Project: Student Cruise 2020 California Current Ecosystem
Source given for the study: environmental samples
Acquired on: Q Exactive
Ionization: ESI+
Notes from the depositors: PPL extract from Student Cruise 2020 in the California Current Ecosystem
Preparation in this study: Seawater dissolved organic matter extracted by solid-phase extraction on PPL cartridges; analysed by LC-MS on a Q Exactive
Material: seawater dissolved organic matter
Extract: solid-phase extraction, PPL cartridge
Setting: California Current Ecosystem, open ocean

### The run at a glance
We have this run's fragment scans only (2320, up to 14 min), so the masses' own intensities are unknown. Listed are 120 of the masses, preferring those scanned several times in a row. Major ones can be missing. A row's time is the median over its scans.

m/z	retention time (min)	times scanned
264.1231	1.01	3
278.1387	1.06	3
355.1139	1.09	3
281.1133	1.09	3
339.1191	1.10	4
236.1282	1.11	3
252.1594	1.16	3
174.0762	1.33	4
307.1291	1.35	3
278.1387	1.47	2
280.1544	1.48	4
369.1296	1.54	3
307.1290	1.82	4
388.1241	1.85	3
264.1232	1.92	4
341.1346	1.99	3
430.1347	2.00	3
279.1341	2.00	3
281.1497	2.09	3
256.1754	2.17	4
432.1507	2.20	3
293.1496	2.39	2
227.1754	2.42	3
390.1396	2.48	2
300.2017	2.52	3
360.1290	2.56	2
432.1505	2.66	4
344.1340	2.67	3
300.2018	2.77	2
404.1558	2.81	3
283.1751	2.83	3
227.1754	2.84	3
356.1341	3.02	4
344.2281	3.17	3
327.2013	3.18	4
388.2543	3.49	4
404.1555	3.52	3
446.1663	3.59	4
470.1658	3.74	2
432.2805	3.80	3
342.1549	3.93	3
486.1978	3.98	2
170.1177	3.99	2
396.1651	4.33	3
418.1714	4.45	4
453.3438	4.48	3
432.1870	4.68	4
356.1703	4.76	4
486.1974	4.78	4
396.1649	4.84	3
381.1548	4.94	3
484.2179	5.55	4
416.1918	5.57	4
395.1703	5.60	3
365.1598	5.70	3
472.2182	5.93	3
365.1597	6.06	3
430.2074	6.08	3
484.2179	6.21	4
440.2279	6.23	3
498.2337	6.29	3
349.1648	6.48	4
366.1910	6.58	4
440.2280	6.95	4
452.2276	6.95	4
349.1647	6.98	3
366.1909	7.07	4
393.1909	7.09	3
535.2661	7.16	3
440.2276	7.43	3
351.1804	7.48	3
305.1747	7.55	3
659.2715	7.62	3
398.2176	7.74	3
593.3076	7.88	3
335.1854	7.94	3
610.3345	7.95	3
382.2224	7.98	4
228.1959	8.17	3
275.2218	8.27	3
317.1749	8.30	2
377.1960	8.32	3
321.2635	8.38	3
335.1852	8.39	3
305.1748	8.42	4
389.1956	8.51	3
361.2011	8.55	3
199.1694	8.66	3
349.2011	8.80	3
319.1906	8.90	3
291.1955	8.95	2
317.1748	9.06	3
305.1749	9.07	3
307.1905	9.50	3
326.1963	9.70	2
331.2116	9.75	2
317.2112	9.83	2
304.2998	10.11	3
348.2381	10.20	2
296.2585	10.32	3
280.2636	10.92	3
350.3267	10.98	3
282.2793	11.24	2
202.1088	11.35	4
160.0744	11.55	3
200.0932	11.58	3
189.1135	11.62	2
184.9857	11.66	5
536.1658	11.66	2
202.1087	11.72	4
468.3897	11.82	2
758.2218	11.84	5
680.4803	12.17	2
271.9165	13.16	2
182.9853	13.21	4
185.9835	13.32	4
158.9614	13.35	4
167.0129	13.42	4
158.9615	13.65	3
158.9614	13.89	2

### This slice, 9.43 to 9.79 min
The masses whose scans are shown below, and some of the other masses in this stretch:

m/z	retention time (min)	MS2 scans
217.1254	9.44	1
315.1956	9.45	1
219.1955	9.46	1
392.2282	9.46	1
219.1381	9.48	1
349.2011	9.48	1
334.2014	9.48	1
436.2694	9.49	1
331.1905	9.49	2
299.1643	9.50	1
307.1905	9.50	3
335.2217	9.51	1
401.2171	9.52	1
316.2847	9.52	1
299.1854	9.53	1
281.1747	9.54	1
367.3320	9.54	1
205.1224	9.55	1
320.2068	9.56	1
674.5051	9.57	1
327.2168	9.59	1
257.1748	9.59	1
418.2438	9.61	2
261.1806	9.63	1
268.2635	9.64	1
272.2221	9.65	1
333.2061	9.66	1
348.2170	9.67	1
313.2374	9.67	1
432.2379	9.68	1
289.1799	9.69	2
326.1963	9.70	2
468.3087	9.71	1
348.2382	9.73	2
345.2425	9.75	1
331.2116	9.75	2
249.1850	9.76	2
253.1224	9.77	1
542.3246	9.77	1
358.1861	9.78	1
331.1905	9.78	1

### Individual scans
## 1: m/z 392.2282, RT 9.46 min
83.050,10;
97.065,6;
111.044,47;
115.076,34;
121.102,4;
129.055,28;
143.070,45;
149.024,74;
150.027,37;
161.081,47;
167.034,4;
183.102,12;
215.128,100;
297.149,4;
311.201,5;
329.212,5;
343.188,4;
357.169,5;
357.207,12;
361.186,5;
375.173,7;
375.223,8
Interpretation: Likely formula C18H30O8 ([M+NH4]+, ion C18H34NO8+).
Peaks:
- 83.050 C5H7O+
- 97.065 C6H9O+
- 111.044 C6H7O2+
- 115.076 C6H11O2+
- 129.055 C6H9O3+
- 143.070 C7H11O3+
- 149.024 C8H5O3+
- 161.081 C7H13O4+
- 167.034 C8H7O4+
- 183.102 C10H15O3+
- 215.128 C11H19O4+

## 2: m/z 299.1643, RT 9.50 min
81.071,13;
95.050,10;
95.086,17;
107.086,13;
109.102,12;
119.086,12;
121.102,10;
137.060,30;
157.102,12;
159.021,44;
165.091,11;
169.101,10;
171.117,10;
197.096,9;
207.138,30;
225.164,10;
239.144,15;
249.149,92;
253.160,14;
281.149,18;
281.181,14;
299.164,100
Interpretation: Composition C19H23O3+; not identified further.
Peaks:
- 81.071 C6H9+
- 95.050 C6H7O+
- 95.086 C7H11+
- 107.086 C8H11+
- 109.102 C8H13+
- 119.086 C9H11+
- 121.102 C9H13+
- 137.060 C8H9O2+
- 157.102 C12H13+
- 165.091 C10H13O2+
- 169.101 C13H13+
- 171.117 C13H15+
- 197.096 C14H13O+
- 207.138 C13H19O2+
- 225.164 C17H21+
- 239.144 C17H19O+
- 249.149 C15H21O3+
- 253.160 C18H21O+
- 299.164 precursor

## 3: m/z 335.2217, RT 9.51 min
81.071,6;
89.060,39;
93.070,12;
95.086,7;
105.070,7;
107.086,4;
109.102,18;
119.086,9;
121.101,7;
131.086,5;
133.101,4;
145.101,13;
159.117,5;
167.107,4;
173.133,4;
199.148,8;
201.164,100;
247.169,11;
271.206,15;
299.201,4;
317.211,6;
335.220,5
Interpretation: Likely formula C20H30O4 ([M+H]+, ion C20H31O4+).
Structure candidates for C20H30O4 [M+H]+, most likely first:
- CC(C)C1(O)C=C2C(=O)CC3C(C)(C(=O)O)CCCC3(C)C2CC1: 8%
- CC1(C(=O)O)CCCC2(C)C3CC4OC(C)(C)C4(O)C=C3CCC12: 4%
- none of these: 88%
Peaks:
- 81.071 C6H9+
- 93.070 C7H9+
- 95.086 C7H11+
- 105.070 C8H9+
- 107.086 C8H11+
- 109.102 C8H13+
- 119.086 C9H11+
- 121.101 C9H13+
- 131.086 C10H11+
- 145.101 C11H13+
- 159.117 C12H15+
- 167.107 C10H15O2+
- 199.148 C15H19+
- 201.164 C15H21+
- 247.169 C16H23O2+
- 271.206 C19H27O+
- 335.220 precursor

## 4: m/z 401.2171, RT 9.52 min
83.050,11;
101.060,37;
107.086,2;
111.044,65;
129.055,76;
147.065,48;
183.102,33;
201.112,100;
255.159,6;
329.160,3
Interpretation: Composition C20H33O8+; not identified further. Likely class: Carboxylic acids and derivatives.
Peaks:
- 83.050 C5H7O+
- 101.060 C5H9O2+
- 111.044 C6H7O2+
- 129.055 C6H9O3+
- 147.065 C6H11O4+
- 183.102 C10H15O3+
- 201.112 C10H17O4+

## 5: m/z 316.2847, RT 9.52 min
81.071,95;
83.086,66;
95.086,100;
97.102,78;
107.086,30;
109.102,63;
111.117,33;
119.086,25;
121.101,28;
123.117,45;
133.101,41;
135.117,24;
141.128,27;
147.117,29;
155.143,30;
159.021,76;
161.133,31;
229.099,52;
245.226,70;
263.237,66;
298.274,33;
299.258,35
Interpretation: Composition C18H38NO3+; not identified further.
Peaks:
- 81.071 C6H9+
- 83.086 C6H11+
- 95.086 C7H11+
- 97.102 C7H13+
- 107.086 C8H11+
- 109.102 C8H13+
- 111.117 C8H15+
- 119.086 C9H11+
- 121.101 C9H13+
- 123.117 C9H15+
- 133.101 C10H13+
- 135.117 C10H15+
- 141.128 C9H17O+
- 147.117 C11H15+
- 155.143 C10H19O+
- 161.133 C12H17+
- 245.226 C18H29+
- 298.274 C18H36NO2+

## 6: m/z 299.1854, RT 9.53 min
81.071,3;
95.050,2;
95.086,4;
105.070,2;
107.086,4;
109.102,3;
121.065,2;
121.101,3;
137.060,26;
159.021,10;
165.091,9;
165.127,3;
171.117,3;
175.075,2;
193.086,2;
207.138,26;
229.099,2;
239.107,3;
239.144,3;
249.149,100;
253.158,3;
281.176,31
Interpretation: Likely formula C16H26O5 ([M+H]+, ion C16H27O5+).
Peaks:
- 137.060 C8H9O2+
- 165.091 C10H13O2+
- 207.138 C13H19O2+
- 249.149 C15H21O3+
- 281.176 C16H25O4+

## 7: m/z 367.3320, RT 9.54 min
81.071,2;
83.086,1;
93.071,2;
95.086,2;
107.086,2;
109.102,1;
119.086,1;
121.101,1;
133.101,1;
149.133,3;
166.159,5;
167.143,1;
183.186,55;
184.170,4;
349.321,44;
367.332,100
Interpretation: [M+H]+ of C22H42N2O2, probably 1,13-diazacyclotetracosane-2,14-dione, O=C1CCCCCCCCCCNC(=O)CCCCCCCCCCN1.
Structure candidates for C22H42N2O2 [M+H]+, most likely first:
- 1,13-diazacyclotetracosane-2,14-dione, O=C1CCCCCCCCCCNC(=O)CCCCCCCCCCN1: 76%
- none of these: 24%
Peaks:
- 107.086 C8H11+
- 149.133 C11H17+
- 166.159 C11H20N+
- 183.186 C11H23N2+
- 184.170 C11H22NO+
- 367.332 precursor

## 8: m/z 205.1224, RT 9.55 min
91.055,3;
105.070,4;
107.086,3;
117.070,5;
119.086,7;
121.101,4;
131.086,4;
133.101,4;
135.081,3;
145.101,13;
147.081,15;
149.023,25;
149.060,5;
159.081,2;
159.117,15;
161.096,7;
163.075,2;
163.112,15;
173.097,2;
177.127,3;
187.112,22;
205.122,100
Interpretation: Composition C13H17O2+; not identified further.
Peaks:
- 91.055 C7H7+
- 105.070 C8H9+
- 107.086 C8H11+
- 117.070 C9H9+
- 119.086 C9H11+
- 121.101 C9H13+
- 131.086 C10H11+
- 133.101 C10H13+
- 135.081 C9H11O+
- 145.101 C11H13+
- 147.081 C10H11O+
- 149.060 C9H9O2+
- 159.081 C11H11O+
- 159.117 C12H15+
- 161.096 C11H13O+
- 163.075 C10H11O2+
- 163.112 C11H15O+
- 173.097 C12H13O+
- 177.127 C12H17O+
- 187.112 C13H15O+
- 205.122 precursor

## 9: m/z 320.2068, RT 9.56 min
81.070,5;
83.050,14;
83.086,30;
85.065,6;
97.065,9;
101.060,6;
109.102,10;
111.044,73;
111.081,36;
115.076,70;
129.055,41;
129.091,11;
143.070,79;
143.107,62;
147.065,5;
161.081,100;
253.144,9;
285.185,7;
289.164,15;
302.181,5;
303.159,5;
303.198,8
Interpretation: Likely formula C15H26O6 ([M+NH4]+, ion C15H30NO6+).
Peaks:
- 81.070 C6H9+
- 83.050 C5H7O+
- 83.086 C6H11+
- 85.065 C5H9O+
- 97.065 C6H9O+
- 101.060 C5H9O2+
- 109.102 C8H13+
- 111.044 C6H7O2+
- 111.081 C7H11O+
- 115.076 C6H11O2+
- 129.055 C6H9O3+
- 129.091 C7H13O2+
- 143.070 C7H11O3+
- 143.107 C8H15O2+
- 147.065 C6H11O4+
- 161.081 C7H13O4+
- 253.144 C14H21O4+

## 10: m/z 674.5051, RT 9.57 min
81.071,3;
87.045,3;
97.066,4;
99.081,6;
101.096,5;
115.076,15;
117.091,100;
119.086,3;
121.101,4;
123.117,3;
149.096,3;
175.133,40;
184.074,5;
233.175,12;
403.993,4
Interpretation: [M+NH4]+ of C33H68O12, probably PPG (11), CC(O)COC(C)COC(C)COC(C)COC(C)COC(C)COC(C)COC(C)COC(C)COC(C)COC(C)CO. Likely class: Organooxygen compounds.
Structure candidates for C33H68O12 [M+NH4]+, most likely first:
- PPG (11), CC(O)COC(C)COC(C)COC(C)COC(C)COC(C)COC(C)COC(C)COC(C)COC(C)COC(C)CO: 71%
- none of these: 29%
Peaks:
- 97.066 C6H9O+
- 99.081 C6H11O+
- 101.096 C6H13O+
- 115.076 C6H11O2+
- 117.091 C6H13O2+
- 175.133 C9H19O3+
- 233.175 C12H25O4+

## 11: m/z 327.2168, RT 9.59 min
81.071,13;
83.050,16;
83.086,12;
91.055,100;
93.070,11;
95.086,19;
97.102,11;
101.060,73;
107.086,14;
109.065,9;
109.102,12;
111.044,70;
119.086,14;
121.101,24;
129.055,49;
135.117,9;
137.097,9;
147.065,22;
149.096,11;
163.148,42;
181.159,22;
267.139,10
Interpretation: Ion formula probably C18H31O5+.
Peaks:
- 81.071 C6H9+
- 83.050 C5H7O+
- 83.086 C6H11+
- 91.055 C7H7+
- 93.070 C7H9+
- 95.086 C7H11+
- 97.102 C7H13+
- 101.060 C5H9O2+
- 107.086 C8H11+
- 109.065 C7H9O+
- 109.102 C8H13+
- 111.044 C6H7O2+
- 119.086 C9H11+
- 121.101 C9H13+
- 129.055 C6H9O3+
- 135.117 C10H15+
- 137.097 C9H13O+
- 147.065 C6H11O4+
- 149.096 C10H13O+
- 163.148 C12H19+
- 181.159 C12H21O+

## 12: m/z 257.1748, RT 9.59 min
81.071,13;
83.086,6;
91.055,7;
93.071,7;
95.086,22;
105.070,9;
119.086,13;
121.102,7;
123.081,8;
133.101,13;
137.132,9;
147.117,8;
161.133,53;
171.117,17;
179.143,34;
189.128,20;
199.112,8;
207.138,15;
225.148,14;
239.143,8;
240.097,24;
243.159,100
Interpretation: Tentatively the lipid FA 13:2;O2 methyl ester (C14H24O4, [M+H]+).
Peaks:
- 81.071 C6H9+
- 83.086 C6H11+
- 91.055 C7H7+
- 93.071 C7H9+
- 95.086 C7H11+
- 105.070 C8H9+
- 119.086 C9H11+
- 121.102 C9H13+
- 123.081 C8H11O+
- 133.101 C10H13+
- 137.132 C10H17+
- 147.117 C11H15+
- 161.133 C12H17+
- 171.117 C13H15+
- 179.143 C12H19O+
- 189.128 C13H17O+
- 207.138 C13H19O2+
- 243.159 C13H23O4+

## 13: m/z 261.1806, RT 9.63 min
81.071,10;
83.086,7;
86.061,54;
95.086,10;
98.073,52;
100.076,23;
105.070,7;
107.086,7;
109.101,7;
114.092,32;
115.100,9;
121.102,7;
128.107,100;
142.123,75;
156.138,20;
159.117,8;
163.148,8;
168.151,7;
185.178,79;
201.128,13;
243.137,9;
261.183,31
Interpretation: Likely formula C12H24N2O4 ([M+H]+, ion C12H25N2O4+).
Peaks:
- 81.071 C6H9+
- 83.086 C6H11+
- 86.061 C4H8NO+
- 95.086 C7H11+
- 100.076 C5H10NO+
- 105.070 C8H9+
- 107.086 C8H11+
- 109.101 C8H13+
- 114.092 C6H12NO+
- 121.102 C9H13+
- 128.107 C7H14NO+
- 142.123 C8H16NO+
- 156.138 C9H18NO+
- 261.183 precursor

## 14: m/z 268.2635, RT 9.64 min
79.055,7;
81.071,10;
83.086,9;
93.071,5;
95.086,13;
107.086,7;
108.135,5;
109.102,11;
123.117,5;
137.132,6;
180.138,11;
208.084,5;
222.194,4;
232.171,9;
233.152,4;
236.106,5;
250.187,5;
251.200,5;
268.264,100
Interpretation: Composition C17H34NO+; not identified further.
Peaks:
- 79.055 C6H7+
- 81.071 C6H9+
- 83.086 C6H11+
- 93.071 C7H9+
- 95.086 C7H11+
- 107.086 C8H11+
- 109.102 C8H13+
- 123.117 C9H15+
- 137.132 C10H17+
- 268.264 precursor

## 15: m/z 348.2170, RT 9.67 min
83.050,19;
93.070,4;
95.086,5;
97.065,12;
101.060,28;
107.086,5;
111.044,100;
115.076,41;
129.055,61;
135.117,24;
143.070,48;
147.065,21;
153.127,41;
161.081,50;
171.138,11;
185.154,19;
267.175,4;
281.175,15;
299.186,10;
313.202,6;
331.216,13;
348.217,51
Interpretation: Composition C20H30NO4+; not identified further.
Peaks:
- 83.050 C5H7O+
- 93.070 C7H9+
- 95.086 C7H11+
- 97.065 C6H9O+
- 101.060 C5H9O2+
- 107.086 C8H11+
- 111.044 C6H7O2+
- 115.076 C6H11O2+
- 129.055 C6H9O3+
- 135.117 C10H15+
- 143.070 C7H11O3+
- 147.065 C6H11O4+
- 153.127 C10H17O+
- 161.081 C7H13O4+
- 171.138 C10H19O2+
- 185.154 C11H21O2+
- 267.175 C19H23O+
- 281.175 C16H25O4+
- 331.216 C20H29NO3+•
- 348.217 precursor

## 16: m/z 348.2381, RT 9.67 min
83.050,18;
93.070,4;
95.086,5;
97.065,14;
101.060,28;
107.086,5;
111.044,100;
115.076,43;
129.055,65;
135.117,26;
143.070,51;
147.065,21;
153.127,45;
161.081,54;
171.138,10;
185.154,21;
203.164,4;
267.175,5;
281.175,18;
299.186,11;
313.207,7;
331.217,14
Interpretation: Likely formula C17H30O6 ([M+NH4]+, ion C17H34NO6+). Likely class: Fatty Acyls.
Peaks:
- 83.050 C5H7O+
- 95.086 C7H11+
- 97.065 C6H9O+
- 101.060 C5H9O2+
- 107.086 C8H11+
- 111.044 C6H7O2+
- 115.076 C6H11O2+
- 129.055 C6H9O3+
- 135.117 C10H15+
- 143.070 C7H11O3+
- 147.065 C6H11O4+
- 153.127 C10H17O+
- 161.081 C7H13O4+
- 171.138 C10H19O2+
- 185.154 C11H21O2+
- 281.175 C16H25O4+
- 299.186 C16H27O5+

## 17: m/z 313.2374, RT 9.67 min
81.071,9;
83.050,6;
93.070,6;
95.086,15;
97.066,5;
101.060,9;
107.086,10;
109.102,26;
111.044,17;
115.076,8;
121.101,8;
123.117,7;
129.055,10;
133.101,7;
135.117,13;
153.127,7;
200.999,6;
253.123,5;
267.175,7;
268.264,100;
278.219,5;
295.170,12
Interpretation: Likely formula C18H32O4 ([M+H]+, ion C18H33O4+).

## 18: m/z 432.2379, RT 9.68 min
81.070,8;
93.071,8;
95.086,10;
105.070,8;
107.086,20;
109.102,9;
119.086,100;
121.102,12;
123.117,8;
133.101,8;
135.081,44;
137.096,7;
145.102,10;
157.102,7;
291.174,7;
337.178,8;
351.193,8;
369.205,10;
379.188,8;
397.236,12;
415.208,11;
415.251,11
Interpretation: Composition C24H34NO6+; not identified further. Another ion of the same compound would help confirm this.
Peaks:
- 81.070 C6H9+
- 93.071 C7H9+
- 95.086 C7H11+
- 105.070 C8H9+
- 107.086 C8H11+
- 109.102 C8H13+
- 119.086 C9H11+
- 121.102 C9H13+
- 123.117 C9H15+
- 133.101 C10H13+
- 135.081 C9H11O+
- 137.096 C9H13O+
- 145.102 C11H13+
- 157.102 C12H13+

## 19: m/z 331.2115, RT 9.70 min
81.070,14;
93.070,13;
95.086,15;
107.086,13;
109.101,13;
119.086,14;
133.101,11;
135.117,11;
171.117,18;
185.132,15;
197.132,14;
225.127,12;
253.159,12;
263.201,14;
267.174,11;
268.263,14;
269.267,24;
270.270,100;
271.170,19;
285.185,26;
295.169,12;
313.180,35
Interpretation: Comes out with scan 16, and together they fit one molecule, C17H30O6, as [M+NH4]+ there and [M+H]+ here. The ion is then C17H31O6+.

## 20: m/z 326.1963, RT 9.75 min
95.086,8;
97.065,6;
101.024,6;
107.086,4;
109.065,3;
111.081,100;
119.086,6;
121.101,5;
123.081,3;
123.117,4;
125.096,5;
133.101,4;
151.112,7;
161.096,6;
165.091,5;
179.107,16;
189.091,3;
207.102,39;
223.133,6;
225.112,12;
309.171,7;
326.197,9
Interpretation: Likely formula C17H24O5 ([M+NH4]+, ion C17H28NO5+).
Peaks:
- 95.086 C7H11+
- 97.065 C6H9O+
- 101.024 C4H5O3+
- 111.081 C7H11O+
- 119.086 C9H11+
- 121.101 C9H13+
- 125.096 C8H13O+
- 133.101 C10H13+
- 151.112 C10H15O+
- 161.096 C11H13O+
- 165.091 C10H13O2+
- 179.107 C11H15O2+
- 207.102 C12H15O3+
- 223.133 C13H19O3+
- 225.112 C12H17O4+
- 309.171 C17H25O5+
- 326.197 precursor

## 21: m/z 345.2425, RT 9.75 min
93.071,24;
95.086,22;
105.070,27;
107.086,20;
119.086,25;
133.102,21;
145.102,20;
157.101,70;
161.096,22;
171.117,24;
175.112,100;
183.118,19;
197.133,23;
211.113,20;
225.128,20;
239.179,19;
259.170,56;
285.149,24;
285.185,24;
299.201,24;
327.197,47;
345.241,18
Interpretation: Composition C22H33O3+; not identified further.
Peaks:
- 93.071 C7H9+
- 95.086 C7H11+
- 105.070 C8H9+
- 107.086 C8H11+
- 119.086 C9H11+
- 133.102 C10H13+
- 145.102 C11H13+
- 157.101 C12H13+
- 161.096 C11H13O+
- 171.117 C13H15+
- 175.112 C12H15O+
- 183.118 C14H15+
- 197.133 C15H17+
- 259.170 C17H23O2+
- 285.185 C19H25O2+
- 299.201 C20H27O2+
- 345.241 precursor

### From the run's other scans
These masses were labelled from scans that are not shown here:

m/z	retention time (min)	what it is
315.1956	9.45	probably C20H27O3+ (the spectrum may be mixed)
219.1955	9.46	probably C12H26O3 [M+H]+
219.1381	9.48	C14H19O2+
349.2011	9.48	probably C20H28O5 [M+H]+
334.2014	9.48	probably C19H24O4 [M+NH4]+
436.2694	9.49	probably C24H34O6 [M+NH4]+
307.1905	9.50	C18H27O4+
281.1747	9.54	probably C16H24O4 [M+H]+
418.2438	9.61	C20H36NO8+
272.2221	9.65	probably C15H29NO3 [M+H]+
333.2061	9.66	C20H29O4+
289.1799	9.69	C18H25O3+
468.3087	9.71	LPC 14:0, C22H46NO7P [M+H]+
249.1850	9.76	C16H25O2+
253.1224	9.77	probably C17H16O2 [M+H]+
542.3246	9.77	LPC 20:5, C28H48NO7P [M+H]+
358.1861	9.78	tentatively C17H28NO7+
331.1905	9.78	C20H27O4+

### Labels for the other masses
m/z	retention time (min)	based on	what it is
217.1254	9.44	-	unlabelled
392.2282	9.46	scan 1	probably C18H30O8 [M+NH4]+
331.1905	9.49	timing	probably [M+H-H2O]+ of the molecule that gives 349.2011 (C20H28O5)
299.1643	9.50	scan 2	C19H23O3+
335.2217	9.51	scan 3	probably C20H30O4 [M+H]+
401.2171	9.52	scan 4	C20H33O8+
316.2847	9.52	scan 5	C18H38NO3+
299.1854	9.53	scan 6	probably C16H26O5 [M+H]+
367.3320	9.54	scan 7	likely 1,13-diazacyclotetracosane-2,14-dione, C22H42N2O2 [M+H]+, usually a lab contaminant
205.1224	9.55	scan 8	C13H17O2+
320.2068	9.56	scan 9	probably C15H26O6 [M+NH4]+
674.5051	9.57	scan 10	likely PPG (11), C33H68O12 [M+NH4]+, usually a lab contaminant
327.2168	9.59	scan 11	tentatively C18H31O5+
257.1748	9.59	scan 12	tentatively FA 13:2;O2 methyl ester, C14H24O4 [M+H]+
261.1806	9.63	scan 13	probably C12H24N2O4 [M+H]+
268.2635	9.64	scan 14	C17H34NO+
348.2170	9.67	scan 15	C20H30NO4+
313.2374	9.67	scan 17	probably C18H32O4 [M+H]+
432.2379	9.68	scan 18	probably C24H34NO6+
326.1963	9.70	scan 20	probably C17H24O5 [M+NH4]+
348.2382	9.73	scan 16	probably C17H30O6 [M+NH4]+
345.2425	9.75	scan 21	C22H33O3+
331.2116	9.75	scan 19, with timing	probably [M+H]+ of the molecule that gives 348.2382 (C17H30O6)

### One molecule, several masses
- At 9.48 min, 2 masses probably come from one molecule, C20H28O5: 349.2011 [M+H]+ and 331.1905 [M+H-H2O]+.
- At 9.73 min, 2 masses probably come from one molecule, C17H30O6: 348.2382 [M+NH4]+ and 331.2116 [M+H]+.